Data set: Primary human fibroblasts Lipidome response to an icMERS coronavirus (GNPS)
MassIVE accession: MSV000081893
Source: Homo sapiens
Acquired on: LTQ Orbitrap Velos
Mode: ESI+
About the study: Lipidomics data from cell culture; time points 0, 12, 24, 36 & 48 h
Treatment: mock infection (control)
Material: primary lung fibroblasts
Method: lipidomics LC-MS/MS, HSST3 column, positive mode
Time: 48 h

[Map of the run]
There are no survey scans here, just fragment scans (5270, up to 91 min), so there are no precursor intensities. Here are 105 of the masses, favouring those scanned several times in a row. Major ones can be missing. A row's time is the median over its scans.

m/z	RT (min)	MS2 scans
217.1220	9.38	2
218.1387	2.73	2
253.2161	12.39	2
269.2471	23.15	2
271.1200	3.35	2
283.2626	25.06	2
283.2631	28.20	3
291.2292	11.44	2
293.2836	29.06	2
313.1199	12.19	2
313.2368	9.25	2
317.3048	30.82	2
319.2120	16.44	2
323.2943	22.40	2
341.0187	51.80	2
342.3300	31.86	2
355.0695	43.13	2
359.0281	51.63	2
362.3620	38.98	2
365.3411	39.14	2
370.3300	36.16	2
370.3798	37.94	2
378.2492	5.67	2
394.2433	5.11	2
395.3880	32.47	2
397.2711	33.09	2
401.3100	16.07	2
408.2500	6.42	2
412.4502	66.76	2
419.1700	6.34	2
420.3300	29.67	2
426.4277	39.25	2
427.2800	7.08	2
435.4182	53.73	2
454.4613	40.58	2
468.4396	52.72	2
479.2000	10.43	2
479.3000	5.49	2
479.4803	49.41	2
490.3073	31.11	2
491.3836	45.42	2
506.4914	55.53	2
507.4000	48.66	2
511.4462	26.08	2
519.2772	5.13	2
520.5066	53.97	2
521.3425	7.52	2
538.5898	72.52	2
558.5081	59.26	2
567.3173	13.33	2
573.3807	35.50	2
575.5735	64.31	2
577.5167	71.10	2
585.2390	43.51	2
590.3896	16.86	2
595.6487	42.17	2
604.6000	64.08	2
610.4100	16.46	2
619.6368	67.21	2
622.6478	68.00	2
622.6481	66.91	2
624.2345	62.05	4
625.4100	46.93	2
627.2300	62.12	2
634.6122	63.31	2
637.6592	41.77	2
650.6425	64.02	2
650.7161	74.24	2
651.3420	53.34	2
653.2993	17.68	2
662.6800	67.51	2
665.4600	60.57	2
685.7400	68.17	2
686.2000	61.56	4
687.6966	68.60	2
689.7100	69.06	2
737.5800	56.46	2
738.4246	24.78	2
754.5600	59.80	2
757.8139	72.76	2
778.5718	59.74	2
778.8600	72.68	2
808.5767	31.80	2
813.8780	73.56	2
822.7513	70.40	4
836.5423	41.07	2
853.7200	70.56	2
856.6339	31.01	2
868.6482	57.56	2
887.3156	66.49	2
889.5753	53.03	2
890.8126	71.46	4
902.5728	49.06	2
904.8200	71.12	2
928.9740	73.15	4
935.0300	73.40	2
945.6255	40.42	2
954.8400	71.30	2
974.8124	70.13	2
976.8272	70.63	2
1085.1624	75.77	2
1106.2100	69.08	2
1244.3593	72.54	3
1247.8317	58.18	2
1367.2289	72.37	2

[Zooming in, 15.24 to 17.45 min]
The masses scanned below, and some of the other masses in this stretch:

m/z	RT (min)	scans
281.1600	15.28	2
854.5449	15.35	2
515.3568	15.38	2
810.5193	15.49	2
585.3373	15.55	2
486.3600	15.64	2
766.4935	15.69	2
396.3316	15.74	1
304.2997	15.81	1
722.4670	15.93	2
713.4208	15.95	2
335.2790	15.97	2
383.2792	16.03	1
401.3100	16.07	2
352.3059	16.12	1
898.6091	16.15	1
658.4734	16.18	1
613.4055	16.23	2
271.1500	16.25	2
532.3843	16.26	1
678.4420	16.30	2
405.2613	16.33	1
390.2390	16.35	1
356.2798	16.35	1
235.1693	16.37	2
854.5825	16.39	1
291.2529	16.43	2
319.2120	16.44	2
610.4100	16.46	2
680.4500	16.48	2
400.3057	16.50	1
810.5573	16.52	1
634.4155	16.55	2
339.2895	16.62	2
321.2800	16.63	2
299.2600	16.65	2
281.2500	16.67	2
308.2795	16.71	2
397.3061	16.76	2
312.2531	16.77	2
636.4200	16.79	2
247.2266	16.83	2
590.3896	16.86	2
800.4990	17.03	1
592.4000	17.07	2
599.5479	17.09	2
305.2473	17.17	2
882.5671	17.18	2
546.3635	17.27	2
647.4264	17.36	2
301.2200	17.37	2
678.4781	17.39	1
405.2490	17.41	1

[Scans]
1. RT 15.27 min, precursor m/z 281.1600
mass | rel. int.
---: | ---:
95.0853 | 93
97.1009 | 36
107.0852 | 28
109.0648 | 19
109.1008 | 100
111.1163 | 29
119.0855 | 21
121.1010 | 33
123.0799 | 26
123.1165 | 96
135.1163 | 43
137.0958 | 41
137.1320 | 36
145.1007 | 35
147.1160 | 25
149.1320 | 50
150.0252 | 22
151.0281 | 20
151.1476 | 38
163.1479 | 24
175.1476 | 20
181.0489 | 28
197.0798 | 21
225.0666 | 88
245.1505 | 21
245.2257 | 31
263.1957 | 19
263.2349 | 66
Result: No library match. Tentative formulas, best first: C13H21N4O3+, score 0.13. By mass alone: 163.1479 C12H19+, 151.1476 C11H19+, 149.1320 C11H17+, 145.1007 C11H13+, 137.1320 C10H17+, 135.1163 C10H15+, 123.1165 C9H15+, 121.1010 C9H13+, 111.1163 C8H15+, 109.1008 C8H13+, 107.0852 C8H11+, 97.1009 C7H13+, 95.0853 C7H11+.

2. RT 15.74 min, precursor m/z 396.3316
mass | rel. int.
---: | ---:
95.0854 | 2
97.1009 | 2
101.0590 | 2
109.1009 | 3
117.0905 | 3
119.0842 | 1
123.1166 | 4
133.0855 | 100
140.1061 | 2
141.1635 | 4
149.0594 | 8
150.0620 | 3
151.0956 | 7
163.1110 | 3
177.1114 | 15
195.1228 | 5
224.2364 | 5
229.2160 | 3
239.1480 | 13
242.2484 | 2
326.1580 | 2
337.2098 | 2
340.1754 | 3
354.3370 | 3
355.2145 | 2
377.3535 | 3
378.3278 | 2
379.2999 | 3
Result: C20H46NO6+; most likely C20H42O6 as [M+NH4]+. No structure assigned.
Candidates for C20H42O6 [M+NH4]+, with the chance of each: 2-[2-[2-[2-(2-decoxyethoxy)ethoxy]ethoxy]ethoxy]ethanol, CCCCCCCCCCOCCOCCOCCOCCOCCO 27%; CCCCCC(C)CCCOCCOCCOCCOCCOCCO 5%; CCCCCCC(C)CCOCCOCCOCCOCCOCCO 5%; CC(C)CCCCCCCOCCOCCOCCOCCOCCO 4%; CCCCCCCC(C)COCCOCCOCCOCCOCCO 3%; none of these 56%
Peak formulas, by exact mass: 239.1480: C10H23O6+ (C10H23N lost); 195.1228: C8H19O5+; 177.1114: C8H17O4+; 151.0956: C6H15O4+; 133.0855: C6H13O3+

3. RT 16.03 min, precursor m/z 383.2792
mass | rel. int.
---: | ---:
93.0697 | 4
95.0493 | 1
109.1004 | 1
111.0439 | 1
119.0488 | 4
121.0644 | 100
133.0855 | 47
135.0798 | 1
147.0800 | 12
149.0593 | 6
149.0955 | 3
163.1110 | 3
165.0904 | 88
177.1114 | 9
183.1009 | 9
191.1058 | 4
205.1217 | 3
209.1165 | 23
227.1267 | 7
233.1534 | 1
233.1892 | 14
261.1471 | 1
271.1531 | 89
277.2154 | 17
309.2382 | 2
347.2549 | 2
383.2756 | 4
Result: [M+H]+ of C22H38O5; a weak lead is Triton X-45(n=4), CC(C)(C)CC(C)(C)c1ccc(OCCOCCOCCOCCO)cc1 or something close to it.
Candidates for C22H38O5 [M+H]+, with the chance of each: Triton X-45(n=4), CC(C)(C)CC(C)(C)c1ccc(OCCOCCOCCOCCO)cc1 44%; none of these 56%
Peak formulas, by exact mass: 383.2756: C22H39O5+ (precursor); 277.2154: C18H29O2+ (C4H10O3 lost); 271.1531: C14H23O5+ (C8H16 lost); 233.1892: C16H25O+ (C6H14O4 lost); 227.1267: C12H19O4+ (C10H20O lost); 209.1165: C12H17O3+ (C10H22O2 lost); 183.1009: C10H15O3+; 165.0904: C10H13O2+; 149.0593: C9H9O2+; 147.0800: C10H11O+; 121.0644: C8H9O+; 119.0488: C8H7O+; 93.0697: C7H9+

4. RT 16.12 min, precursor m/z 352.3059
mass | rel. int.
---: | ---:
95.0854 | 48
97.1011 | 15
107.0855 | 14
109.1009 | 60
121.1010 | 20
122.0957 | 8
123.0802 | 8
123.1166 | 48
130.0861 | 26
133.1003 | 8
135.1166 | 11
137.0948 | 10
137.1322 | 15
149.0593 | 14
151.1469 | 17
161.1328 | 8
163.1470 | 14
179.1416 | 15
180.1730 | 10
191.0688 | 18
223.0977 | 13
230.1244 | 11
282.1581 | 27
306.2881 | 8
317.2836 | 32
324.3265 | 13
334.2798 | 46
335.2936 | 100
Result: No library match. No formula scored well. By mass alone: 137.1322 C10H17+, 135.1166 C10H15+, 123.1166 C9H15+, 121.1010 C9H13+, 109.1009 C8H13+, 107.0855 C8H11+, 97.1011 C7H13+, 95.0854 C7H11+.

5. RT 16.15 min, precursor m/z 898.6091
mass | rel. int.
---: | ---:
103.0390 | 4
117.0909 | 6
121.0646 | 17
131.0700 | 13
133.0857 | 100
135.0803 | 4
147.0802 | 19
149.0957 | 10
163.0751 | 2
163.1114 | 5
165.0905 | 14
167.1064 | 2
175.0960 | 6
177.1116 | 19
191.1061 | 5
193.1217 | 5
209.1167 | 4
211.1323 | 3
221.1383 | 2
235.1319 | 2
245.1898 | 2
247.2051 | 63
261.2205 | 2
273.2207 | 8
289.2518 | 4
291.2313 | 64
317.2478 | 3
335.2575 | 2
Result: [M+NH4]+ of C45H84O16; a weak lead is CCCCCCCCCc1ccc(OCCOCCOCCOCCOCCOCCOCCOCCOCCOCCOCCOCCOCCOCCOCCO)cc1 or something close to it.
Candidates for C45H84O16 [M+NH4]+, with the chance of each: CCCCCCCCCc1ccc(OCCOCCOCCOCCOCCOCCOCCOCCOCCOCCOCCOCCOCCOCCOCCO)cc1 13%; CCCCCC(C)(CC)c1ccc(OCCOCCOCCOCCOCCOCCOCCOCCOCCOCCOCCOCCOCCOCCOCCO)cc1 4%; none of these 83%
Peak formulas, by exact mass: 291.2313: C19H31O2+; 289.2518: C20H33O+; 273.2207: C19H29O+; 247.2051: C17H27O+; 209.1167: C12H17O3+; 193.1217: C12H17O2+; 191.1061: C12H15O2+; 177.1116: C8H17O4+; 175.0960: C8H15O4+; 165.0905: C10H13O2+; 163.1114: C11H15O+; 149.0957: C10H13O+; 147.0802: C10H11O+; 133.0857: C6H13O3+; 131.0700: C6H11O3+; 121.0646: C8H9O+; 117.0909: C6H13O2+; 103.0390: C4H7O3+

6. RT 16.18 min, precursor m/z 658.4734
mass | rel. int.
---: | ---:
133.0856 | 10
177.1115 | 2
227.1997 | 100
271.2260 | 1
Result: C32H68NO12+; most likely C32H64O12 as [M+NH4]+. No structure assigned.
Candidates for C32H64O12 [M+NH4]+, with the chance of each: CCCCCCCCCCCC(=O)OCCOCCOCCOCCOCCOCCOCCOCCOCCOCCO 53%; none of these 47%
Peak formulas, by exact mass: 227.1997: C14H27O2+; 133.0856: C6H13O3+

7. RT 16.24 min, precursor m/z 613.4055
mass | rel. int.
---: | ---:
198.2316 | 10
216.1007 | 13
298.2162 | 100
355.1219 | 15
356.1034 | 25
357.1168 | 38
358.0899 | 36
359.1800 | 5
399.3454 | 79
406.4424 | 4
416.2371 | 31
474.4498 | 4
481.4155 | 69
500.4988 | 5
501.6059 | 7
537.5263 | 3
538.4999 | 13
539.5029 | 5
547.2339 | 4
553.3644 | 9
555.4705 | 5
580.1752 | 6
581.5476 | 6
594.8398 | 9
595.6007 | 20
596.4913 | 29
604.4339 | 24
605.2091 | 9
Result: C32H57N2O9+; most likely C32H56N2O9 as [M+H]+. No structure assigned. A better scan would help confirm this.
Peak formulas, by exact mass: 399.3454: C24H47O4+; 359.1800: C16H27N2O7+; 357.1168: C16H21O9+; 298.2162: C20H28NO+; 216.1007: C13H14NO2+

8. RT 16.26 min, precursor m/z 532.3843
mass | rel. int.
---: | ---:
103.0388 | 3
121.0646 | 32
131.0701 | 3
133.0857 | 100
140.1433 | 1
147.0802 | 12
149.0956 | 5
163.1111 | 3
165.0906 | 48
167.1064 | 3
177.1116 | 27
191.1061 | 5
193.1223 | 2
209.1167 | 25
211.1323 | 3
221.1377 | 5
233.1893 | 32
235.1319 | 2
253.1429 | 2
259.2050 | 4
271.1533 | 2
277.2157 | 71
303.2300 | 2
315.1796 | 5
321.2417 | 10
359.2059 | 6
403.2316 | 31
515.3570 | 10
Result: [M+NH4]+ of C28H50O8; a weak lead is CC(C)(C)CC(C)(C)c1ccc(OCCOCCOCCOCCOCCOCCOCCO)cc1 or something close to it.
Candidates for C28H50O8 [M+NH4]+, with the chance of each: CC(C)(C)CC(C)(C)c1ccc(OCCOCCOCCOCCOCCOCCOCCO)cc1 43%; none of these 57%
Peak formulas, by exact mass: 515.3570: C28H51O8+ (NH3 lost); 403.2316: C20H35O8+ (C8H19N lost); 359.2059: C18H31O7+ (C10H23NO lost); 315.1796: C16H27O6+; 277.2157: C18H29O2+; 259.2050: C18H27O+; 233.1893: C16H25O+; 209.1167: C12H17O3+; 191.1061: C12H15O2+; 165.0906: C10H13O2+; 149.0956: C10H13O+; 147.0802: C10H11O+; 121.0646: C8H9O+

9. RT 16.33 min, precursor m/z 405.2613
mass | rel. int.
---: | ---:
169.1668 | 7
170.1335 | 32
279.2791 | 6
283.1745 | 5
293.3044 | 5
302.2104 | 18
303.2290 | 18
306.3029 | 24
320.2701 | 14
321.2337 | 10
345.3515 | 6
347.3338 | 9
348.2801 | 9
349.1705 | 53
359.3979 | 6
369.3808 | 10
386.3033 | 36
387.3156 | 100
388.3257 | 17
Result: Ion formula probably C22H38NaO5+. Another ion of the same compound would help confirm this.

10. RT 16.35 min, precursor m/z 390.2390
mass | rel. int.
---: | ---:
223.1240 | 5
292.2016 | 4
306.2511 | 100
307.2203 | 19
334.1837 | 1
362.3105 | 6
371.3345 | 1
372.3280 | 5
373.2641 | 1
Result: Ion formula probably C21H32N3O4+. A better scan would help confirm this.
Peak formulas, by exact mass: 306.2511: C18H32N3O+ (C3O3 lost); 292.2016: C16H26N3O2+ (C5H6O2 lost)

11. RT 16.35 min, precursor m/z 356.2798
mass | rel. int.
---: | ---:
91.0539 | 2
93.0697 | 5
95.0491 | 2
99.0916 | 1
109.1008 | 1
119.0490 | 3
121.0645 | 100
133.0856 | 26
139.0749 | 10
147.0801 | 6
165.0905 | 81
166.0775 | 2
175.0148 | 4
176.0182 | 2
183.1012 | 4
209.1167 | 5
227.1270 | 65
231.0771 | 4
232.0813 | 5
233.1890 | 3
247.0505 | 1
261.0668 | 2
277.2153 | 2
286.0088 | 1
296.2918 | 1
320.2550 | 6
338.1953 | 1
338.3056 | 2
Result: [M+NH4]+ of C20H34O4; a weak lead is CC(C)(C)CC(C)(C)c1ccc(OCCOCCOCCO)cc1 or something close to it.
Candidates for C20H34O4 [M+NH4]+, with the chance of each: CC(C)(C)CC(C)(C)c1ccc(OCCOCCOCCO)cc1 37%; CCCCCC(C)(C)c1ccc(OCCOCCOCCO)cc1 6%; none of these 57%
Peak formulas, by exact mass: 320.2550: C20H34NO2+ (2 H2O lost); 227.1270: C12H19O4+ (C8H19N lost); 183.1012: C10H15O3+ (C10H23NO lost); 165.0905: C10H13O2+; 147.0801: C10H11O+; 139.0749: C8H11O2+; 121.0645: C8H9O+; 93.0697: C7H9+

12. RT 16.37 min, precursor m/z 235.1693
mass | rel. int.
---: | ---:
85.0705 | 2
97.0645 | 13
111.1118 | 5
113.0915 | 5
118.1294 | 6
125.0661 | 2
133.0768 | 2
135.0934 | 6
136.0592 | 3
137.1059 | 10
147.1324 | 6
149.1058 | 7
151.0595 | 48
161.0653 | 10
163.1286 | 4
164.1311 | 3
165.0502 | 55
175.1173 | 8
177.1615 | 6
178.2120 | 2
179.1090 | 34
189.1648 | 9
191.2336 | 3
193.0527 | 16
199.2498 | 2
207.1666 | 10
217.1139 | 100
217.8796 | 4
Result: Composition C15H23O2+; not identified further. A better scan would help confirm this. Much of the strong signal is not assigned to this ion.

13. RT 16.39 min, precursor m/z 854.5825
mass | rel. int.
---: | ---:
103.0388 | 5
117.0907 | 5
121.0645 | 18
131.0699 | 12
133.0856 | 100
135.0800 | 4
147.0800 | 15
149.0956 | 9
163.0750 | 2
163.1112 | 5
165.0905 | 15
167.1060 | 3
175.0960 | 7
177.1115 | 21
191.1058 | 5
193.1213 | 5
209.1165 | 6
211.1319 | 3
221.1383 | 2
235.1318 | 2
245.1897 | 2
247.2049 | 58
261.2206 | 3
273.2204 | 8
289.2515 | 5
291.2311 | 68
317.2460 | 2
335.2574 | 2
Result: [M+NH4]+ of C43H80O15; a weak lead is CCCCCCCCCc1ccc(OCCOCCOCCOCCOCCOCCOCCOCCOCCOCCOCCOCCOCCOCCO)cc1 or something close to it.
Candidates for C43H80O15 [M+NH4]+, with the chance of each: CCCCCCCCCc1ccc(OCCOCCOCCOCCOCCOCCOCCOCCOCCOCCOCCOCCOCCOCCO)cc1 12%; CCC(C)CCC(CC)c1ccc(OCCOCCOCCOCCOCCOCCOCCOCCOCCOCCOCCOCCOCCOCCO)cc1 4%; CCCCCCC(C)(C)c1ccc(OCCOCCOCCOCCOCCOCCOCCOCCOCCOCCOCCOCCOCCOCCO)cc1 3%; none of these 81%
Peak formulas, by exact mass: 291.2311: C19H31O2+; 289.2515: C20H33O+; 273.2204: C19H29O+; 247.2049: C17H27O+; 209.1165: C12H17O3+; 193.1213: C12H17O2+; 191.1058: C12H15O2+; 177.1115: C8H17O4+; 175.0960: C8H15O4+; 165.0905: C10H13O2+; 163.1112: C11H15O+; 149.0956: C10H13O+; 147.0800: C10H11O+; 135.0800: C9H11O+; 133.0856: C6H13O3+; 131.0699: C6H11O3+; 121.0645: C8H9O+; 117.0907: C6H13O2+; 103.0388: C4H7O3+

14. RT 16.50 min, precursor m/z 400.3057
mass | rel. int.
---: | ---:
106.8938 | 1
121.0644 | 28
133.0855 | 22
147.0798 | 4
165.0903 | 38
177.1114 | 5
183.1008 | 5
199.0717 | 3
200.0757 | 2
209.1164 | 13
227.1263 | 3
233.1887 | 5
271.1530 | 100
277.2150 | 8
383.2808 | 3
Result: [M+NH4]+ of C22H38O5; a weak lead is Triton X-45(n=4), CC(C)(C)CC(C)(C)c1ccc(OCCOCCOCCOCCO)cc1 or something close to it.
Candidates for C22H38O5 [M+NH4]+, with the chance of each: Triton X-45(n=4), CC(C)(C)CC(C)(C)c1ccc(OCCOCCOCCOCCO)cc1 43%; CCCCCC(C)(C)c1ccc(OCCOCCOCCOCCO)cc1 4%; none of these 53%
Peak formulas, by exact mass: 271.1530: C14H23O5+ (C8H19N lost); 209.1164: C12H17O3+; 183.1008: C10H15O3+; 165.0903: C10H13O2+; 121.0644: C8H9O+

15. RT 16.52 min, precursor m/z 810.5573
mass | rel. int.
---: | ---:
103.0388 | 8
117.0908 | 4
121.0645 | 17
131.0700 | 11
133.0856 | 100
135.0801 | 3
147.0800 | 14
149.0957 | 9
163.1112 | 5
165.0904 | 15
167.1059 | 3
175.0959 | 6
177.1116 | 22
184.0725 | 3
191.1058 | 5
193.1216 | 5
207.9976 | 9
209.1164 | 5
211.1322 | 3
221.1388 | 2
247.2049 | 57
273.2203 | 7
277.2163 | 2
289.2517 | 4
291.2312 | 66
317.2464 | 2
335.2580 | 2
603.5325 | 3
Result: [M+NH4]+ of C41H76O14; a weak lead is CCCCCCCCCc1ccc(OCCOCCOCCOCCOCCOCCOCCOCCOCCOCCOCCOCCOCCO)cc1 or something close to it.
Candidates for C41H76O14 [M+NH4]+, with the chance of each: CCCCCCCCCc1ccc(OCCOCCOCCOCCOCCOCCOCCOCCOCCOCCOCCOCCOCCO)cc1 22%; CCC(C)CCC(CC)c1ccc(OCCOCCOCCOCCOCCOCCOCCOCCOCCOCCOCCOCCOCCO)cc1 6%; CCCCCCC(C)(C)c1ccc(OCCOCCOCCOCCOCCOCCOCCOCCOCCOCCOCCOCCOCCO)cc1 5%; CCCCCC(C)(CC)c1ccc(OCCOCCOCCOCCOCCOCCOCCOCCOCCOCCOCCOCCOCCO)cc1 4%; none of these 63%
Peak formulas, by exact mass: 291.2312: C19H31O2+; 273.2203: C19H29O+; 247.2049: C17H27O+; 209.1164: C12H17O3+; 193.1216: C12H17O2+; 191.1058: C12H15O2+; 177.1116: C8H17O4+; 175.0959: C8H15O4+; 165.0904: C10H13O2+; 163.1112: C11H15O+; 149.0957: C10H13O+; 147.0800: C10H11O+; 133.0856: C6H13O3+; 131.0700: C6H11O3+; 121.0645: C8H9O+; 103.0388: C4H7O3+

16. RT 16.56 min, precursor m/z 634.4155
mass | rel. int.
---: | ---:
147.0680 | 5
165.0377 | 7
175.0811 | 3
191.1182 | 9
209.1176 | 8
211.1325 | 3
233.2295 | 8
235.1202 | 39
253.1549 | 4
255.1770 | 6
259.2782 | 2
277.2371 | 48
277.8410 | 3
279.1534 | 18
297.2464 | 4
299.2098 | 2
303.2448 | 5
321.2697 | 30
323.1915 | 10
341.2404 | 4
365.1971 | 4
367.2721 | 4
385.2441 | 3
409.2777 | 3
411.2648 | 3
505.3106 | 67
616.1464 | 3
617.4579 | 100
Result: Composition C32H60NO11+; not identified further. A better scan would help confirm this.
Peak formulas, by exact mass: 505.3106: C29H45O7+; 277.2371: C15H33O4+; 209.1176: C12H17O3+; 165.0377: C5H9O6+

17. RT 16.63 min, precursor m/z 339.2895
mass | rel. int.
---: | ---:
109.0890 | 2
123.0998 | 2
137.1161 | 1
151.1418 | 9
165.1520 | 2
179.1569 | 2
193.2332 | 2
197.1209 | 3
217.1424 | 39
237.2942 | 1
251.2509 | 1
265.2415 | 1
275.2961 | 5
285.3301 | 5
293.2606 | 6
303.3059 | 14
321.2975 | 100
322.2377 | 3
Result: Composition C21H39O3+; not identified further. A better scan would help confirm this. Much of the strong signal is not assigned to this ion.

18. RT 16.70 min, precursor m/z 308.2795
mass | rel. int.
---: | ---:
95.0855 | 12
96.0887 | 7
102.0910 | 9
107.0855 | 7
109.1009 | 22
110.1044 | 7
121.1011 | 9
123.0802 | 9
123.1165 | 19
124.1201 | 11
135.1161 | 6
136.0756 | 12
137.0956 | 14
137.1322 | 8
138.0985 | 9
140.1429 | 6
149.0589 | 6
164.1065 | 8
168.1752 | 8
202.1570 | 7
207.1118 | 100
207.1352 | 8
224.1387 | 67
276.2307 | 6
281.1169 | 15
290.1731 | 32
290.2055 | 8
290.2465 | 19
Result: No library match. No formula scored well. By mass alone: 107.0855 C8H11+, 95.0855 C7H11+.

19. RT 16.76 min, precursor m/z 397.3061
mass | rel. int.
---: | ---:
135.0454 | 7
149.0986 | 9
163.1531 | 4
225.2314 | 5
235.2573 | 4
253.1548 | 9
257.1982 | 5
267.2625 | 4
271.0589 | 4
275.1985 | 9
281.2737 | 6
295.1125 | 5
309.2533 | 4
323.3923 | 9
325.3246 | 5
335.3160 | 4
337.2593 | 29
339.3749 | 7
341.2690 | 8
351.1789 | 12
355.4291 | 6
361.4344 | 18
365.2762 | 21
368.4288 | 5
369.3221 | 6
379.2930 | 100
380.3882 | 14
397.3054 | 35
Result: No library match. Tentative formulas, best first: C22H41N2O4+, score 0.69. The first would be C22H40N2O4 as [M+H]+. If C22H41N2O4+: assigned product ions: 379.2930 C22H39N2O3+, 365.2762 C21H37N2O3+, 341.2690 C20H37O4+, 309.2533 C18H33N2O2+, 253.1548 C13H21N2O3+, 225.2314 C14H29N2+.

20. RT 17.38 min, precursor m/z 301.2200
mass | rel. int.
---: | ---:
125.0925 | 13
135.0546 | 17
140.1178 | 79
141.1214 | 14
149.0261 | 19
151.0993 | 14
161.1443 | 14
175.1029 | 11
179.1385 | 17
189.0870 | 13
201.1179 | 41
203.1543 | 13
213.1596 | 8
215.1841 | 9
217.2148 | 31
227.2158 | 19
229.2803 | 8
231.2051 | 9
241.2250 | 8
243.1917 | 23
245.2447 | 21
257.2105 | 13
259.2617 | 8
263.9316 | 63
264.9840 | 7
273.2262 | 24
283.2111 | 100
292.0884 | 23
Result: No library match. No formula scored well. Precursor loses H2O to 283.2111, CO to 273.2262.

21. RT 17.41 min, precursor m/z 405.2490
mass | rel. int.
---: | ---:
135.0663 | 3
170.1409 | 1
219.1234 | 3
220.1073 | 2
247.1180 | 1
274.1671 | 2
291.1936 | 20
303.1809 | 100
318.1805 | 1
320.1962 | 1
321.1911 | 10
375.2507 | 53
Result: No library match. Tentative formulas, best first: C21H33N4O4+, score 0.08.

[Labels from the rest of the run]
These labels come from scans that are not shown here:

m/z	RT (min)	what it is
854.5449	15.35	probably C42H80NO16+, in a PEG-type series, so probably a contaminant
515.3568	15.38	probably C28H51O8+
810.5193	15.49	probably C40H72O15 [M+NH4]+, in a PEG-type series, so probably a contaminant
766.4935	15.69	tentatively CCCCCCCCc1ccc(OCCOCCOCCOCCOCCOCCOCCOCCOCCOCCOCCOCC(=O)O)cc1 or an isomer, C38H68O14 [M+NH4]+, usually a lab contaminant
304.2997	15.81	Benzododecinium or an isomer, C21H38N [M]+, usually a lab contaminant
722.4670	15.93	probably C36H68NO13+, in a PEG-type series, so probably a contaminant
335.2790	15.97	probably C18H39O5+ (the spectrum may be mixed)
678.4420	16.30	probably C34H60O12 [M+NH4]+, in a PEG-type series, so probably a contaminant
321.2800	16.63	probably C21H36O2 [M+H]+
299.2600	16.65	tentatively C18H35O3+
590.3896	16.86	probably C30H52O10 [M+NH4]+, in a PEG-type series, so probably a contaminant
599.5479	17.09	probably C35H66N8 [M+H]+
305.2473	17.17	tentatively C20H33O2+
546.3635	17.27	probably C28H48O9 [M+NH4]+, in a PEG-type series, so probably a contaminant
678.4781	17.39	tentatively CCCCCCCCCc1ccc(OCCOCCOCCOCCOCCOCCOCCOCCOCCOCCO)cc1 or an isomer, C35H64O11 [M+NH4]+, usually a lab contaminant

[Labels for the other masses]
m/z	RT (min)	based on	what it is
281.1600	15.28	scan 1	no label
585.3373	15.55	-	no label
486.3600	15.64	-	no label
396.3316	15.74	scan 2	probably C20H42O6 [M+NH4]+
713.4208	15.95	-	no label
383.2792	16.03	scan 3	tentatively Triton X-45(n=4) or an isomer, C22H38O5 [M+H]+, usually a lab contaminant
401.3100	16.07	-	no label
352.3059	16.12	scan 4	no label
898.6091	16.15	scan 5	tentatively CCCCCCCCCc1ccc(OCCOCCOCCOCCOCCOCCOCCOCCOCCOCCOCCOCCOCCOCCOCCO)cc1 or an isomer, C45H84O16 [M+NH4]+, usually a lab contaminant
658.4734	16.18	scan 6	probably C32H64O12 [M+NH4]+
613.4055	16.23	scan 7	probably C32H56N2O9 [M+H]+
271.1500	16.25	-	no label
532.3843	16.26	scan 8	tentatively CC(C)(C)CC(C)(C)c1ccc(OCCOCCOCCOCCOCCOCCOCCO)cc1 or an isomer, C28H50O8 [M+NH4]+, usually a lab contaminant
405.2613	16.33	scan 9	tentatively C22H38NaO5+
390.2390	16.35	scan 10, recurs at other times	tentatively C21H32N3O4+ (perhaps background, or a peak's tail)
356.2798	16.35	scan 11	tentatively CC(C)(C)CC(C)(C)c1ccc(OCCOCCOCCO)cc1 or an isomer, C20H34O4 [M+NH4]+, usually a lab contaminant
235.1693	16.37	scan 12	probably C15H23O2+ (the spectrum may be mixed)
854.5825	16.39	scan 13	tentatively CCCCCCCCCc1ccc(OCCOCCOCCOCCOCCOCCOCCOCCOCCOCCOCCOCCOCCOCCO)cc1 or an isomer, C43H80O15 [M+NH4]+, usually a lab contaminant
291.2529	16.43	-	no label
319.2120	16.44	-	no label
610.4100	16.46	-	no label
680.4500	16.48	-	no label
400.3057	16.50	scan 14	tentatively Triton X-45(n=4) or an isomer, C22H38O5 [M+NH4]+, usually a lab contaminant
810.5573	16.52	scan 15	tentatively CCCCCCCCCc1ccc(OCCOCCOCCOCCOCCOCCOCCOCCOCCOCCOCCOCCOCCO)cc1 or an isomer, C41H76O14 [M+NH4]+, usually a lab contaminant
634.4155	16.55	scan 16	probably C32H60NO11+, in a PEG-type series, so probably a contaminant
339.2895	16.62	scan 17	probably C21H39O3+ (the spectrum may be mixed)
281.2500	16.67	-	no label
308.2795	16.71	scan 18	no label
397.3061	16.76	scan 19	no label
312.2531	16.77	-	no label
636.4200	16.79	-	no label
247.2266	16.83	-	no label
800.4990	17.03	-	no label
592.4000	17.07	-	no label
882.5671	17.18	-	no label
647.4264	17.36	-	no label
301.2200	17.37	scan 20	no label
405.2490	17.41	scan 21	no label